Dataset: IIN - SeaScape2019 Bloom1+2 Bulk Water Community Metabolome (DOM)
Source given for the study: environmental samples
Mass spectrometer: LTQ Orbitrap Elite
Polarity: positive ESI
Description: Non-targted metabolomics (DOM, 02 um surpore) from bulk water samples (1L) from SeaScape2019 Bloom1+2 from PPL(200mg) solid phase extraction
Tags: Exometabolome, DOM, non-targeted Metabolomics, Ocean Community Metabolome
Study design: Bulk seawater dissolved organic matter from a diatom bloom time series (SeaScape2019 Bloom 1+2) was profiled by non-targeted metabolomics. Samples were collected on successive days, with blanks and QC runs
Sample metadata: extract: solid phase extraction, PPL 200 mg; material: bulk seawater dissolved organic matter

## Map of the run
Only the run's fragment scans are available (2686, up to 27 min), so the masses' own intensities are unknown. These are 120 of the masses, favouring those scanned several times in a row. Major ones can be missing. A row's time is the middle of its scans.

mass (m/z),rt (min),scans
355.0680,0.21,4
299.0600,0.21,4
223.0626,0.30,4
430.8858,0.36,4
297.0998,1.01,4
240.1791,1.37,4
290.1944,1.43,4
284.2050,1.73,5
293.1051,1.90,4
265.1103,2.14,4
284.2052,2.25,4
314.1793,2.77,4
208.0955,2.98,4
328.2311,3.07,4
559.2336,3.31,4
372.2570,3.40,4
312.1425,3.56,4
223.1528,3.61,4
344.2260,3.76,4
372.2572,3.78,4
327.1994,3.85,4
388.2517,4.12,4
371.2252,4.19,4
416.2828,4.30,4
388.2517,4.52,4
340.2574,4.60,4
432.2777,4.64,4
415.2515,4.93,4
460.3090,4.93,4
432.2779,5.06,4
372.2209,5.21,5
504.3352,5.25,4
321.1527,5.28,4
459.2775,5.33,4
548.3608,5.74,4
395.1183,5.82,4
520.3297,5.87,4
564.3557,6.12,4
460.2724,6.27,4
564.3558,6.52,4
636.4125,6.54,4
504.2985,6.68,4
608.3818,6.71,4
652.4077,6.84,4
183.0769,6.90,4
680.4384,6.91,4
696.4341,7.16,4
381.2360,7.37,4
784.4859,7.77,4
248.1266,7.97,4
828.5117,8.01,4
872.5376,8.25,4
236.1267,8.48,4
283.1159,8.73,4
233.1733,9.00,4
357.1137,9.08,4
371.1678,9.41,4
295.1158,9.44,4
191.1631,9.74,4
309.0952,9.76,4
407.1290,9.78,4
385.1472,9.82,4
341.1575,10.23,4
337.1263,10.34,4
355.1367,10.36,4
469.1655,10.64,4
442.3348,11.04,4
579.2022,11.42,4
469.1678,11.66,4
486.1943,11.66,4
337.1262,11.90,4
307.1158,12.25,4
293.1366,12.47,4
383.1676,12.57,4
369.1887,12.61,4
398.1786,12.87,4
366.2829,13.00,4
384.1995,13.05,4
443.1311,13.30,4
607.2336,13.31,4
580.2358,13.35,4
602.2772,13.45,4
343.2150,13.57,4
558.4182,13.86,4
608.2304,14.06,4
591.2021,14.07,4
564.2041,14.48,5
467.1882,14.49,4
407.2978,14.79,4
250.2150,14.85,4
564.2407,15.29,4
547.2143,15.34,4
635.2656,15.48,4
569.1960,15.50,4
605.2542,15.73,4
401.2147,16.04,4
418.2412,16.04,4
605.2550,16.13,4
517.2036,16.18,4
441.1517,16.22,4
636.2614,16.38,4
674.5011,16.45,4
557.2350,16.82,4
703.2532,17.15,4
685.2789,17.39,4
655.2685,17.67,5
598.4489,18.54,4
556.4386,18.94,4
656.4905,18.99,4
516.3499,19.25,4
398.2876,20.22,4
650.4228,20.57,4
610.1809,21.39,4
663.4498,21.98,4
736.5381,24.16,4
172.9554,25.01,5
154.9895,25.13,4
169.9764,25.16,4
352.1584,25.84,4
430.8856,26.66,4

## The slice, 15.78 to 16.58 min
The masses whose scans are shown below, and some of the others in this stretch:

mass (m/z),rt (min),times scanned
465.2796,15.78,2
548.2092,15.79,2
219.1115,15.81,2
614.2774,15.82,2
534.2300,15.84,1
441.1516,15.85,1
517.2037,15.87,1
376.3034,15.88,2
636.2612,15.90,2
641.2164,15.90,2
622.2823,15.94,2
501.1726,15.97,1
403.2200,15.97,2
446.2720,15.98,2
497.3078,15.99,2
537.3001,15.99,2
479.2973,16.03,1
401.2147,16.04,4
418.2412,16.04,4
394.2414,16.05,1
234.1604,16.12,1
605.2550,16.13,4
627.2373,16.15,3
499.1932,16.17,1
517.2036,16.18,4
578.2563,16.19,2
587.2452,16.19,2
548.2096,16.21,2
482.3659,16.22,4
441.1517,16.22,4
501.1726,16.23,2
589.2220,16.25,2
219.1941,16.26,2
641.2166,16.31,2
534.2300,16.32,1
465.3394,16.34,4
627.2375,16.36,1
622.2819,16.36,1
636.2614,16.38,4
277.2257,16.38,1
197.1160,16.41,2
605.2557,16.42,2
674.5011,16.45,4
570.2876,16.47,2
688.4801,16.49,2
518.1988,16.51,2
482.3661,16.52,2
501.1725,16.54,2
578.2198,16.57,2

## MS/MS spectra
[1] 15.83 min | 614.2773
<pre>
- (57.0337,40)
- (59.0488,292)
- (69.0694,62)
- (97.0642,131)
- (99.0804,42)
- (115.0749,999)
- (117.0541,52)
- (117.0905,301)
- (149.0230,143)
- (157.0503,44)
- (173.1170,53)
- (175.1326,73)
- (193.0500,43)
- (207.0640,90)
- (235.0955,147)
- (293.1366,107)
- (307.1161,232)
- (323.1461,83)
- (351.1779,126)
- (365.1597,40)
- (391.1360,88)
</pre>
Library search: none. Formula: undetermined. Fragments with one fitting formula: 173.1170 C9H17O3+, 117.0905 C6H13O2+, 117.0541 C5H9O3+, 115.0749 C6H11O2+, 97.0642 C6H9O+, 69.0694 C5H9+, 59.0488 C3H7O+.

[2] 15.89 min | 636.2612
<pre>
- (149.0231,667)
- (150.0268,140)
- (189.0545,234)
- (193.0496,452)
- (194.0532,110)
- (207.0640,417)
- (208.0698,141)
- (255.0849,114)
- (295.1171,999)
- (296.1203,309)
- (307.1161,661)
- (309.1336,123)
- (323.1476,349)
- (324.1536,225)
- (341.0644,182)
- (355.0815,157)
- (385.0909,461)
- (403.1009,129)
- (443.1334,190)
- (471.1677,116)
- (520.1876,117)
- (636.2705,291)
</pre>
C31H42NO13+; most likely C31H38O13 as [M+NH4]+. No structure assigned. A better scan would help confirm this.
Assigned peaks:
m/z 149.0231 C8H5O3+
m/z 189.0545 C11H9O3+
m/z 193.0496 C10H9O4+
m/z 207.0640 C11H11O4+
m/z 255.0849 C12H15O6+
m/z 295.1171 C15H19O6+
m/z 307.1161 C16H19O6+
m/z 323.1476 C17H23O6+
m/z 341.0644 C18H13O7+
m/z 385.0909 C20H17O8+
m/z 403.1009 C20H19O9+

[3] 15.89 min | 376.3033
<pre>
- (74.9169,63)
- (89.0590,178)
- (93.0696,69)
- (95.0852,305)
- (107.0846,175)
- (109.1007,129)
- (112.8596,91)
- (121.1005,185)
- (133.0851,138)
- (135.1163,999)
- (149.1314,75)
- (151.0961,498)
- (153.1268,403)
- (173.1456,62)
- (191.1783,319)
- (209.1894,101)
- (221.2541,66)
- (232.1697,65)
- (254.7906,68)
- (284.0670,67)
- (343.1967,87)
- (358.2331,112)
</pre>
C20H42NO5+; most likely C20H38O5 as [M+NH4]+. No structure assigned.
Assigned peaks:
m/z 93.0696 C7H9+
m/z 95.0852 C7H11+
m/z 107.0846 C8H11+
m/z 109.1007 C8H13+
m/z 121.1005 C9H13+
m/z 135.1163 C10H15+
m/z 149.1314 C11H17+
m/z 151.0961 C6H15O4+
m/z 153.1268 C10H17O+
m/z 191.1783 C14H23+

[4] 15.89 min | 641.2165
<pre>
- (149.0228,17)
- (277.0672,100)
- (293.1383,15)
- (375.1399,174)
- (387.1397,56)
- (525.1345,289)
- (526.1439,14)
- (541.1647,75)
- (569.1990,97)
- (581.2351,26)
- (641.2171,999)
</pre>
Appears at about the same time as scan 2, and the two masses fit one molecule, C31H38O13, as [M+NH4]+ there and [M+Na]+ here. So this ion is probably C31H38NaO13+.
Assigned peaks:
m/z 149.0228 C8H5O3+
m/z 277.0672 C12H14NaO6+
m/z 375.1399 C18H24NaO7+
m/z 387.1397 C19H24NaO7+
m/z 525.1345 C25H26NaO11+ (loss of C6H12O2)
m/z 541.1647 C26H30NaO11+ (loss of C5H8O2)
m/z 569.1990 C30H33O11+
m/z 641.2171 C31H38NaO13+ precursor

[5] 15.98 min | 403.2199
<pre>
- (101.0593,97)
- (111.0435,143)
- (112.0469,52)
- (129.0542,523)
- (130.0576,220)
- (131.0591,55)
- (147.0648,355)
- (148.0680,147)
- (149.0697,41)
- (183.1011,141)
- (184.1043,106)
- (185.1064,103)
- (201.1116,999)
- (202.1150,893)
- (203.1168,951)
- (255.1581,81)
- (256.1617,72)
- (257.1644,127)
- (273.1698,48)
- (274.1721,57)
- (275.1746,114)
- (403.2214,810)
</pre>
Likely magnesium adduct ion: MgC16H35N4O4S+.

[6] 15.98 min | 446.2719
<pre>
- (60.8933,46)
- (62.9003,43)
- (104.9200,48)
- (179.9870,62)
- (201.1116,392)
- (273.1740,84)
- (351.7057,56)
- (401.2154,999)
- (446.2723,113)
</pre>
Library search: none. Tentative formulas, best first: C22H40NO8+, score 0.48. Neutral losses: C2H7N to 401.2154.

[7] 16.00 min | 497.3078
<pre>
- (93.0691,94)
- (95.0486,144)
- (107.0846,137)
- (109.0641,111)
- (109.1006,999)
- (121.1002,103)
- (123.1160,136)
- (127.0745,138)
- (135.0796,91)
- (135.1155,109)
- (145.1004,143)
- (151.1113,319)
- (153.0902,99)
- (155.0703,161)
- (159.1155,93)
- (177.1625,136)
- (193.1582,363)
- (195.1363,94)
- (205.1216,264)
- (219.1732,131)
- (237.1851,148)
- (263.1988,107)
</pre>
C27H45O8+; most likely C27H44O8 as [M+H]+. No structure assigned.
Assigned peaks:
m/z 93.0691 C7H9+
m/z 95.0486 C6H7O+
m/z 107.0846 C8H11+
m/z 109.0641 C7H9O+
m/z 109.1006 C8H13+
m/z 121.1002 C9H13+
m/z 123.1160 C9H15+
m/z 127.0745 C7H11O2+
m/z 135.0796 C9H11O+
m/z 135.1155 C10H15+
m/z 145.1004 C11H13+
m/z 151.1113 C10H15O+
m/z 153.0902 C9H13O2+
m/z 155.0703 C8H11O3+
m/z 159.1155 C12H15+
m/z 177.1625 C13H21+
m/z 193.1582 C13H21O+
m/z 195.1363 C12H19O2+
m/z 205.1216 C13H17O2+
m/z 219.1732 C15H23O+
m/z 263.1988 C17H27O2+

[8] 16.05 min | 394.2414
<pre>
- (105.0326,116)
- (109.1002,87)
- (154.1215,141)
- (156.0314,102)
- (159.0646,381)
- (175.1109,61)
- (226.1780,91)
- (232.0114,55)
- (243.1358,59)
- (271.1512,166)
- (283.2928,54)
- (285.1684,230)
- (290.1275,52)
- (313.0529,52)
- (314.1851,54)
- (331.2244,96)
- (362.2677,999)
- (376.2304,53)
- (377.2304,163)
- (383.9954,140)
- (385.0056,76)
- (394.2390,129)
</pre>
Ion formula probably C18H36NO8+. Another ion of the same compound would help confirm this.

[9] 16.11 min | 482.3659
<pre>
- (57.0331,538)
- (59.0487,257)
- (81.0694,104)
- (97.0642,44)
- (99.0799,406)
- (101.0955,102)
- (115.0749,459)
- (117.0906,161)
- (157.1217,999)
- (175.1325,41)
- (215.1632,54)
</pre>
C24H52NO8+; most likely C24H48O8 as [M+NH4]+. No structure assigned. Class: Organooxygen compounds.
Assigned peaks:
m/z 57.0331 C3H5O+
m/z 59.0487 C3H7O+
m/z 81.0694 C6H9+
m/z 97.0642 C6H9O+
m/z 99.0799 C6H11O+
m/z 101.0955 C6H13O+
m/z 115.0749 C6H11O2+
m/z 117.0906 C6H13O2+
m/z 157.1217 C9H17O2+
m/z 175.1325 C9H19O3+
m/z 215.1632 C12H23O3+
Possible structures for C24H48O8 [M+NH4]+ (probability):
22% C=CCOCC(C)OCC(C)OCC(C)OCC(C)OCC(C)OCC(C)OCC(C)O (in silico)
78% other

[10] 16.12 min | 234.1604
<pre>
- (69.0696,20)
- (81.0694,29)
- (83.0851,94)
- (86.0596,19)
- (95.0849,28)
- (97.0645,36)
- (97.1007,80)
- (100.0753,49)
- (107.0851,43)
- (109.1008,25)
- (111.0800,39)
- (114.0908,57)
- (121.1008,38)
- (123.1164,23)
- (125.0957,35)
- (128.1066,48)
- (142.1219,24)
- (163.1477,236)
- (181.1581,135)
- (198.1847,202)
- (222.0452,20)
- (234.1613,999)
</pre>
Ion formula probably C12H25ClNO+.
Assigned peaks:
m/z 69.0696 C5H9+ (loss of C7H16ClNO)
m/z 81.0694 C6H9+
m/z 83.0851 C6H11+ (loss of C6H14ClNO)
m/z 86.0596 C4H8NO+ (loss of C8H17Cl)
m/z 95.0849 C7H11+
m/z 97.0645 C6H9O+
m/z 97.1007 C7H13+ (loss of C5H12ClNO)
m/z 100.0753 C5H10NO+ (loss of C7H15Cl)
m/z 107.0851 C8H11+
m/z 109.1008 C8H13+
m/z 111.0800 C7H11O+
m/z 114.0908 C6H12NO+ (loss of C6H13Cl)
m/z 121.1008 C9H13+
m/z 123.1164 C9H15+
m/z 125.0957 C8H13O+
m/z 128.1066 C7H14NO+ (loss of C5H11Cl)
m/z 142.1219 C8H16NO+ (loss of C4H9Cl)
m/z 198.1847 C12H24NO+ (loss of HCl)
m/z 234.1613 C12H25ClNO+ precursor

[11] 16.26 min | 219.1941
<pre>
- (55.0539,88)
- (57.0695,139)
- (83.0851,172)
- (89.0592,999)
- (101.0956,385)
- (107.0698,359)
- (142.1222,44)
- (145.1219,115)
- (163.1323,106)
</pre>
[M+H]+ of C12H26O3, probably 1-[2-(2-butoxyethoxy)ethoxy]butane, CCCCOCCOCCOCCCC. Class: Organooxygen compounds.
Assigned peaks:
m/z 55.0539 C4H7+
m/z 57.0695 C4H9+ (*CCCC)
m/z 83.0851 C6H11+
m/z 101.0956 C6H13O+ (*CCOCCCC)
m/z 107.0698 C4H11O3+ (loss of C8H16)
m/z 145.1219 C8H17O2+ (*CCOCCOCCCC)
m/z 163.1323 C8H19O3+ (*OCCOCCOCCCC)
Possible structures for C12H26O3 [M+H]+ (probability):
72% 1-[2-(2-butoxyethoxy)ethoxy]butane, CCCCOCCOCCOCCCC
28% other

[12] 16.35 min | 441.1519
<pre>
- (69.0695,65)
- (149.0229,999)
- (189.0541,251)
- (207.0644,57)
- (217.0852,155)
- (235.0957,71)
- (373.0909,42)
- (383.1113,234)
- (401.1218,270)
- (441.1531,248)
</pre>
Ion formula C24H25O8+; adduct and structure open.
Assigned peaks:
m/z 69.0695 C5H9+
m/z 149.0229 C8H5O3+
m/z 189.0541 C11H9O3+
m/z 207.0644 C11H11O4+
m/z 217.0852 C13H13O3+
m/z 235.0957 C13H15O4+
m/z 373.0909 C19H17O8+ (loss of C5H8)
m/z 383.1113 C21H19O7+ (loss of C3H6O)
m/z 401.1218 C21H21O8+ (loss of C3H4)
m/z 441.1531 C24H25O8+ precursor

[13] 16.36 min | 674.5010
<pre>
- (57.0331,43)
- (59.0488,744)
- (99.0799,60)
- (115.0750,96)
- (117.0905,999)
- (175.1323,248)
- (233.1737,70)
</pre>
C33H68O12, seen as [M+NH4]+; assigned to PPG (11), CC(O)COC(C)COC(C)COC(C)COC(C)COC(C)COC(C)COC(C)COC(C)COC(C)COC(C)CO. Class: Organooxygen compounds.
Assigned peaks:
m/z 57.0331 C3H5O+
m/z 59.0488 C3H7O+
m/z 99.0799 C6H11O+
m/z 115.0750 C6H11O2+
m/z 117.0905 C6H13O2+
m/z 175.1323 C9H19O3+
m/z 233.1737 C12H25O4+
Possible structures for C33H68O12 [M+NH4]+ (probability):
93% PPG (11), CC(O)COC(C)COC(C)COC(C)COC(C)COC(C)COC(C)COC(C)COC(C)COC(C)COC(C)CO
7% other

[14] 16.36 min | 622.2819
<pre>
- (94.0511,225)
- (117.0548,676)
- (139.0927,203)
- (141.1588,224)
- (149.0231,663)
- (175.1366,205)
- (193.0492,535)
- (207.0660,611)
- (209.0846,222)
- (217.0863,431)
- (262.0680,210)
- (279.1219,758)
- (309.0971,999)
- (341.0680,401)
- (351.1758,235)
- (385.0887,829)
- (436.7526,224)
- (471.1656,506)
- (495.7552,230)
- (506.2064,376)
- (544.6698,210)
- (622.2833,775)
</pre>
Ion formula C31H44NO12+; adduct and structure open. A better scan would help confirm this.

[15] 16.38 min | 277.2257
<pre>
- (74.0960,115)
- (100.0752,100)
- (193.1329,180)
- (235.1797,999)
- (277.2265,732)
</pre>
[M+H]+ of C17H28N2O; best candidate, uncertain: 3-[2,6-di(propan-2-yl)phenyl]-1,1-diethylurea, CCN(CC)C(=O)Nc1c(C(C)C)cccc1C(C)C. Class: Benzene and substituted derivatives.
Assigned peaks:
m/z 74.0960 C4H12N+
m/z 100.0752 C5H10NO+ (loss of C12H19N)
m/z 193.1329 C11H17N2O+ (loss of C6H12)
m/z 235.1797 C14H23N2O+ (loss of C3H6)
m/z 277.2265 C17H29N2O+ precursor
Possible structures for C17H28N2O [M+H]+ (probability):
66% 3-[2,6-di(propan-2-yl)phenyl]-1,1-diethylurea, CCN(CC)C(=O)Nc1c(C(C)C)cccc1C(C)C
34% other

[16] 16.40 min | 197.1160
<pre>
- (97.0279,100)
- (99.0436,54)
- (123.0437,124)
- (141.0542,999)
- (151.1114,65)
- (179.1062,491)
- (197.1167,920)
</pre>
C11H17O3+; most likely C11H16O3 as [M+H]+. No structure assigned.
Assigned peaks:
m/z 97.0279 C5H5O2+ (loss of C6H12O)
m/z 99.0436 C5H7O2+ (loss of C6H10O)
m/z 123.0437 C7H7O2+ (loss of C4H10O)
m/z 141.0542 C7H9O3+ (loss of C4H8)
m/z 151.1114 C10H15O+ (loss of CH2O2)
m/z 179.1062 C11H15O2+ (loss of H2O)
m/z 197.1167 C11H17O3+ precursor
Possible structures for C11H16O3 [M+H]+ (probability):
7% 5,5-dimethyl-2-(2-oxopropyl)cyclohexane-1,3-dione, CC(=O)CC1C(=O)CC(C)(C)CC1=O
3% 2-tert-butyl-4,8-dioxatricyclo[4.2.1.03,7]nonan-5-one, CC(C)(C)C1C2CC3C(=O)OC1C3O2
90% other

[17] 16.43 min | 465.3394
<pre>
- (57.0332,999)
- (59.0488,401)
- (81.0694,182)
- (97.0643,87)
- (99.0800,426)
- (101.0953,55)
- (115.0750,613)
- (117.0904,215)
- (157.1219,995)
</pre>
Ion formula C24H49O8+; adduct and structure open. Class: Organooxygen compounds.
Assigned peaks:
m/z 57.0332 C3H5O+
m/z 59.0488 C3H7O+
m/z 81.0694 C6H9+
m/z 97.0643 C6H9O+
m/z 99.0800 C6H11O+
m/z 101.0953 C6H13O+
m/z 115.0750 C6H11O2+
m/z 117.0904 C6H13O2+
m/z 157.1219 C9H17O2+

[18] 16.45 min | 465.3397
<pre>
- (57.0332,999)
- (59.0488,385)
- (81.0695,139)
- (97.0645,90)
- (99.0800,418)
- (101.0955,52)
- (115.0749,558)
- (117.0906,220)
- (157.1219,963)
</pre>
Ion formula C24H49O8+; adduct and structure open. Class: Organooxygen compounds.
Assigned peaks:
m/z 57.0332 C3H5O+
m/z 59.0488 C3H7O+
m/z 81.0695 C6H9+
m/z 97.0645 C6H9O+
m/z 99.0800 C6H11O+
m/z 101.0955 C6H13O+
m/z 115.0749 C6H11O2+
m/z 117.0906 C6H13O2+
m/z 157.1219 C9H17O2+

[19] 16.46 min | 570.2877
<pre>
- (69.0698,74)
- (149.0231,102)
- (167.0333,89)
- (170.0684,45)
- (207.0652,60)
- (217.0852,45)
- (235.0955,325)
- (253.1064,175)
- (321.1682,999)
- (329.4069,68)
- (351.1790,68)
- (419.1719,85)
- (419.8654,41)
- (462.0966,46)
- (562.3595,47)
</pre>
C28H44NO11+; most likely C28H40O11 as [M+NH4]+. No structure assigned.
Assigned peaks:
m/z 69.0698 C5H9+
m/z 149.0231 C8H5O3+
m/z 167.0333 C8H7O4+
m/z 207.0652 C11H11O4+
m/z 217.0852 C13H13O3+
m/z 235.0955 C13H15O4+
m/z 253.1064 C13H17O5+
m/z 321.1682 C18H25O5+
m/z 351.1790 C19H27O6+

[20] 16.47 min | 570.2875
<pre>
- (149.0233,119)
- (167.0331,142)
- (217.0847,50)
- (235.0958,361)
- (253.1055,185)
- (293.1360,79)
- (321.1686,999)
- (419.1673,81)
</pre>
C28H44NO11+; most likely C28H40O11 as [M+NH4]+. No structure assigned.
Assigned peaks:
m/z 149.0233 C8H5O3+
m/z 167.0331 C8H7O4+
m/z 217.0847 C13H13O3+
m/z 235.0958 C13H15O4+
m/z 253.1055 C13H17O5+
m/z 321.1686 C18H25O5+

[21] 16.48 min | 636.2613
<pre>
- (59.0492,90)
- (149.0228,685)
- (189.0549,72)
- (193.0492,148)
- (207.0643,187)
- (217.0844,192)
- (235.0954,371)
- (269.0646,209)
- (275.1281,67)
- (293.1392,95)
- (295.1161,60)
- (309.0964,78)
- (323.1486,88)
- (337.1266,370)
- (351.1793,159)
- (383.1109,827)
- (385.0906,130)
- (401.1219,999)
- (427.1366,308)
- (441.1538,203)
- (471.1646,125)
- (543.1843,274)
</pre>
C31H42NO13+; most likely C31H38O13 as [M+NH4]+. No structure assigned.
Assigned peaks:
m/z 59.0492 C3H7O+
m/z 149.0228 C8H5O3+
m/z 189.0549 C11H9O3+
m/z 193.0492 C10H9O4+
m/z 207.0643 C11H11O4+
m/z 217.0844 C13H13O3+
m/z 235.0954 C13H15O4+
m/z 269.0646 C12H13O7+
m/z 295.1161 C15H19O6+
m/z 309.0964 C15H17O7+
m/z 323.1486 C17H23O6+
m/z 337.1266 C17H21O7+
m/z 351.1793 C19H27O6+
m/z 383.1109 C21H19O7+
m/z 385.0906 C20H17O8+
m/z 401.1219 C21H21O8+
m/z 427.1366 C23H23O8+
m/z 441.1538 C24H25O8+ (loss of C7H17NO5)
m/z 471.1646 C25H27O9+ (loss of C6H15NO4)
m/z 543.1843 C28H31O11+

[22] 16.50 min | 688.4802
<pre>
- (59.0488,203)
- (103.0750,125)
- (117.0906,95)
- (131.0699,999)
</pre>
C33H70NO13+; most likely C33H66O13 as [M+NH4]+. No structure assigned. Class: Organooxygen compounds.
Assigned peaks:
m/z 59.0488 C3H7O+
m/z 103.0750 C5H11O2+
m/z 117.0906 C6H13O2+
m/z 131.0699 C6H11O3+
Possible structures for C33H66O13 [M+NH4]+ (probability):
10% CC(O)COC(C)COC(C)COC(C)COC(C)COC(C)COC(C)COC(C)COC(C)COC(C)COC(C)C(=O)O (in silico)
8% CC(O)COC(C)COC(C)COC(C)COC(C)COC(C)COC(C)COC(C)COC(C)COC(C)COCCC(=O)O
82% other

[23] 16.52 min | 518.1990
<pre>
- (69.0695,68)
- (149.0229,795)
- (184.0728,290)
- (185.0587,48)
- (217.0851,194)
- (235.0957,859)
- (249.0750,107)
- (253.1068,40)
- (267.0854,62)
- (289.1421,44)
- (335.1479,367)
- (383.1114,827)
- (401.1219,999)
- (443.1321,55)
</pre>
Ion formula C26H32NO10+; adduct and structure open. Class: Benzene and substituted derivatives.
Assigned peaks:
m/z 69.0695 C5H9+
m/z 149.0229 C8H5O3+
m/z 185.0587 C12H9O2+
m/z 217.0851 C13H13O3+
m/z 235.0957 C13H15O4+
m/z 249.0750 C13H13O5+
m/z 253.1068 C13H17O5+
m/z 267.0854 C13H15O6+
m/z 289.1421 C17H21O4+
m/z 335.1479 C18H23O6+ (loss of C8H9NO4)
m/z 383.1114 C21H19O7+ (loss of C5H13NO3)
m/z 401.1219 C21H21O8+ (loss of C5H11NO2)
m/z 443.1321 C23H23O9+ (loss of C3H9NO)

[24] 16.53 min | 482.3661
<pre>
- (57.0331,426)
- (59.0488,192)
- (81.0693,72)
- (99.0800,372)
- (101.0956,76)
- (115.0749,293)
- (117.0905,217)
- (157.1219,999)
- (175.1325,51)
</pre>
C24H52NO8+; most likely C24H48O8 as [M+NH4]+. No structure assigned. Class: Organooxygen compounds.
Assigned peaks:
m/z 57.0331 C3H5O+
m/z 59.0488 C3H7O+
m/z 81.0693 C6H9+
m/z 99.0800 C6H11O+
m/z 101.0956 C6H13O+
m/z 115.0749 C6H11O2+
m/z 117.0905 C6H13O2+
m/z 157.1219 C9H17O2+
m/z 175.1325 C9H19O3+
Possible structures for C24H48O8 [M+NH4]+ (probability):
22% C=CCOCC(C)OCC(C)OCC(C)OCC(C)OCC(C)OCC(C)OCC(C)O (in silico)
78% other

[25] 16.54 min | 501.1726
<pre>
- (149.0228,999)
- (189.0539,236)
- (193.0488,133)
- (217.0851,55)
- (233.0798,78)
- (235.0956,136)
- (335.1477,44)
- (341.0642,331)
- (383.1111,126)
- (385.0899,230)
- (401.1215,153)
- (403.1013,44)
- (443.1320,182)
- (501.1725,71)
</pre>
Ion formula C26H29O10+; adduct and structure open.
Assigned peaks:
m/z 149.0228 C8H5O3+
m/z 189.0539 C11H9O3+
m/z 193.0488 C10H9O4+
m/z 217.0851 C13H13O3+
m/z 233.0798 C13H13O4+
m/z 235.0956 C13H15O4+
m/z 335.1477 C18H23O6+ (loss of C8H6O4)
m/z 341.0642 C18H13O7+ (loss of C8H16O3)
m/z 383.1111 C21H19O7+ (loss of C5H10O3)
m/z 385.0899 C20H17O8+ (loss of C6H12O2)
m/z 401.1215 C21H21O8+ (loss of C5H8O2)
m/z 403.1013 C20H19O9+ (loss of C6H10O)
m/z 443.1320 C23H23O9+ (loss of C3H6O)
m/z 501.1725 C26H29O10+ precursor

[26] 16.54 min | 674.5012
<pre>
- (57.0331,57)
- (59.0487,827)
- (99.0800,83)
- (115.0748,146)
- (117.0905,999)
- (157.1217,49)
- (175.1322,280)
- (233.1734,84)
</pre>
C33H68O12, seen as [M+NH4]+; assigned to PPG (11), CC(O)COC(C)COC(C)COC(C)COC(C)COC(C)COC(C)COC(C)COC(C)COC(C)COC(C)CO. Class: Organooxygen compounds.
Assigned peaks:
m/z 57.0331 C3H5O+
m/z 59.0487 C3H7O+
m/z 99.0800 C6H11O+
m/z 115.0748 C6H11O2+
m/z 117.0905 C6H13O2+
m/z 157.1217 C9H17O2+
m/z 175.1322 C9H19O3+
m/z 233.1734 C12H25O4+
Possible structures for C33H68O12 [M+NH4]+ (probability):
93% PPG (11), CC(O)COC(C)COC(C)COC(C)COC(C)COC(C)COC(C)COC(C)COC(C)COC(C)COC(C)CO
7% other

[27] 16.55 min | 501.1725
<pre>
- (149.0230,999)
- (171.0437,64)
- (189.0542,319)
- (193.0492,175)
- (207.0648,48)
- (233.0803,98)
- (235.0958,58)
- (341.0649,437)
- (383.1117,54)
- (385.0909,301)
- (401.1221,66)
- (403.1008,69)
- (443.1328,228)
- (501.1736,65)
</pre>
Ion formula C26H29O10+; adduct and structure open.
Assigned peaks:
m/z 149.0230 C8H5O3+
m/z 171.0437 C11H7O2+
m/z 189.0542 C11H9O3+
m/z 193.0492 C10H9O4+
m/z 207.0648 C11H11O4+
m/z 233.0803 C13H13O4+
m/z 235.0958 C13H15O4+
m/z 341.0649 C18H13O7+ (loss of C8H16O3)
m/z 383.1117 C21H19O7+ (loss of C5H10O3)
m/z 385.0909 C20H17O8+ (loss of C6H12O2)
m/z 401.1221 C21H21O8+ (loss of C5H8O2)
m/z 403.1008 C20H19O9+ (loss of C6H10O)
m/z 443.1328 C23H23O9+ (loss of C3H6O)
m/z 501.1736 C26H29O10+ precursor

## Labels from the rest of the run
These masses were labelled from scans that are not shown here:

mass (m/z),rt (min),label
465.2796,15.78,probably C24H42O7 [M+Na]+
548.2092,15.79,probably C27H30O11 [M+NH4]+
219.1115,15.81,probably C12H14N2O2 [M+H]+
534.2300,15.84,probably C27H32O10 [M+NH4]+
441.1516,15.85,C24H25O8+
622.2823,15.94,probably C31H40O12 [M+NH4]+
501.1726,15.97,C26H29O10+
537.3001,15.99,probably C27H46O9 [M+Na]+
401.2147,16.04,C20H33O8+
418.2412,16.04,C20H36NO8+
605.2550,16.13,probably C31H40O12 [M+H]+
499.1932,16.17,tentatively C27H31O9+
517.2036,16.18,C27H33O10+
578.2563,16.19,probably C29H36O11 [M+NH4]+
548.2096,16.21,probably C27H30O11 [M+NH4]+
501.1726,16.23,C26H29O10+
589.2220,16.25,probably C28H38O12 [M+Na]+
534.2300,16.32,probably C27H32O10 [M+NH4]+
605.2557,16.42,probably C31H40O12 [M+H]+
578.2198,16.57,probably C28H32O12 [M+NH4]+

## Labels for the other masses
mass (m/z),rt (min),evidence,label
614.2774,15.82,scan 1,unlabelled
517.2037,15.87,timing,probably [M+H]+ of the molecule that gives 534.2300 (C27H32O10)
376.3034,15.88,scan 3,probably C20H38O5 [M+NH4]+
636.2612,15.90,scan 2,probably C31H38O13 [M+NH4]+
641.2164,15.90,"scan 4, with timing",probably [M+Na]+ of the molecule that gives 636.2612 (C31H38O13)
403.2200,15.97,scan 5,probably a magnesium adduct ion
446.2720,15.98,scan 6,unlabelled
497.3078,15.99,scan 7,probably C27H44O8 [M+H]+
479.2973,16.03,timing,probably [M+H-H2O]+ of the molecule that gives 497.3078 (C27H44O8)
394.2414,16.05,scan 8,tentatively C18H36NO8+
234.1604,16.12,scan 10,tentatively C12H25ClNO+
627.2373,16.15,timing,probably [M+Na]+ of the molecule that gives 605.2550 (C31H40O12)
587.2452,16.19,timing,probably [M+H-H2O]+ of the molecule that gives 605.2550 (C31H40O12)
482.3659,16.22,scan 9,probably C24H48O8 [M+NH4]+
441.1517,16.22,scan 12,C24H25O8+
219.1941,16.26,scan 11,"likely 1-[2-(2-butoxyethoxy)ethoxy]butane, C12H26O3 [M+H]+, usually a lab contaminant"
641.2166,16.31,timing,probably [M+Na]+ of the molecule that gives 636.2614 (C31H38O13)
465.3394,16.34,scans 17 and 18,C24H49O8+
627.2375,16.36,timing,probably [M+Na]+ of the molecule that gives 605.2557 (C31H40O12)
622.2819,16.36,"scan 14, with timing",probably [M+NH4]+ of the molecule that gives 605.2557 (C31H40O12)
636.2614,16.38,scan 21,probably C31H38O13 [M+NH4]+
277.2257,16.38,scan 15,"tentatively 3-[2,6-di(propan-2-yl)phenyl]-1,1-diethylurea, C17H28N2O [M+H]+"
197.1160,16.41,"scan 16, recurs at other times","probably C11H16O3 [M+H]+ (perhaps background, or a peak's tail)"
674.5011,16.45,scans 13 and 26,"PPG (11), C33H68O12 [M+NH4]+, usually a lab contaminant"
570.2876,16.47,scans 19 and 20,probably C28H40O11 [M+NH4]+
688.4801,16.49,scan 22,probably C33H66O13 [M+NH4]+
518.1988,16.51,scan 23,C26H32NO10+
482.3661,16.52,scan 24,probably C24H48O8 [M+NH4]+
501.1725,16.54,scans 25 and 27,C26H29O10+

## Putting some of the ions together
- At 15.84 min, 2 masses probably come from one molecule, C27H32O10: 534.2300 [M+NH4]+ and 517.2037 [M+H]+.
- At 15.90 min, 2 masses probably come from one molecule, C31H38O13: 636.2612 [M+NH4]+ and 641.2164 [M+Na]+.
- At 15.99 min, 2 masses probably come from one molecule, C27H44O8: 497.3078 [M+H]+ and 479.2973 [M+H-H2O]+.
- At 16.13 min, 3 masses probably come from one molecule, C31H40O12: 605.2550 [M+H]+, 627.2373 [M+Na]+ and 587.2452 [M+H-H2O]+.
- At 16.38 min, 2 masses probably come from one molecule, C31H38O13: 636.2614 [M+NH4]+ and 641.2166 [M+Na]+.
- At 16.42 min, 3 masses probably come from one molecule, C31H40O12: 605.2557 [M+H]+, 627.2375 [M+Na]+ and 622.2819 [M+NH4]+.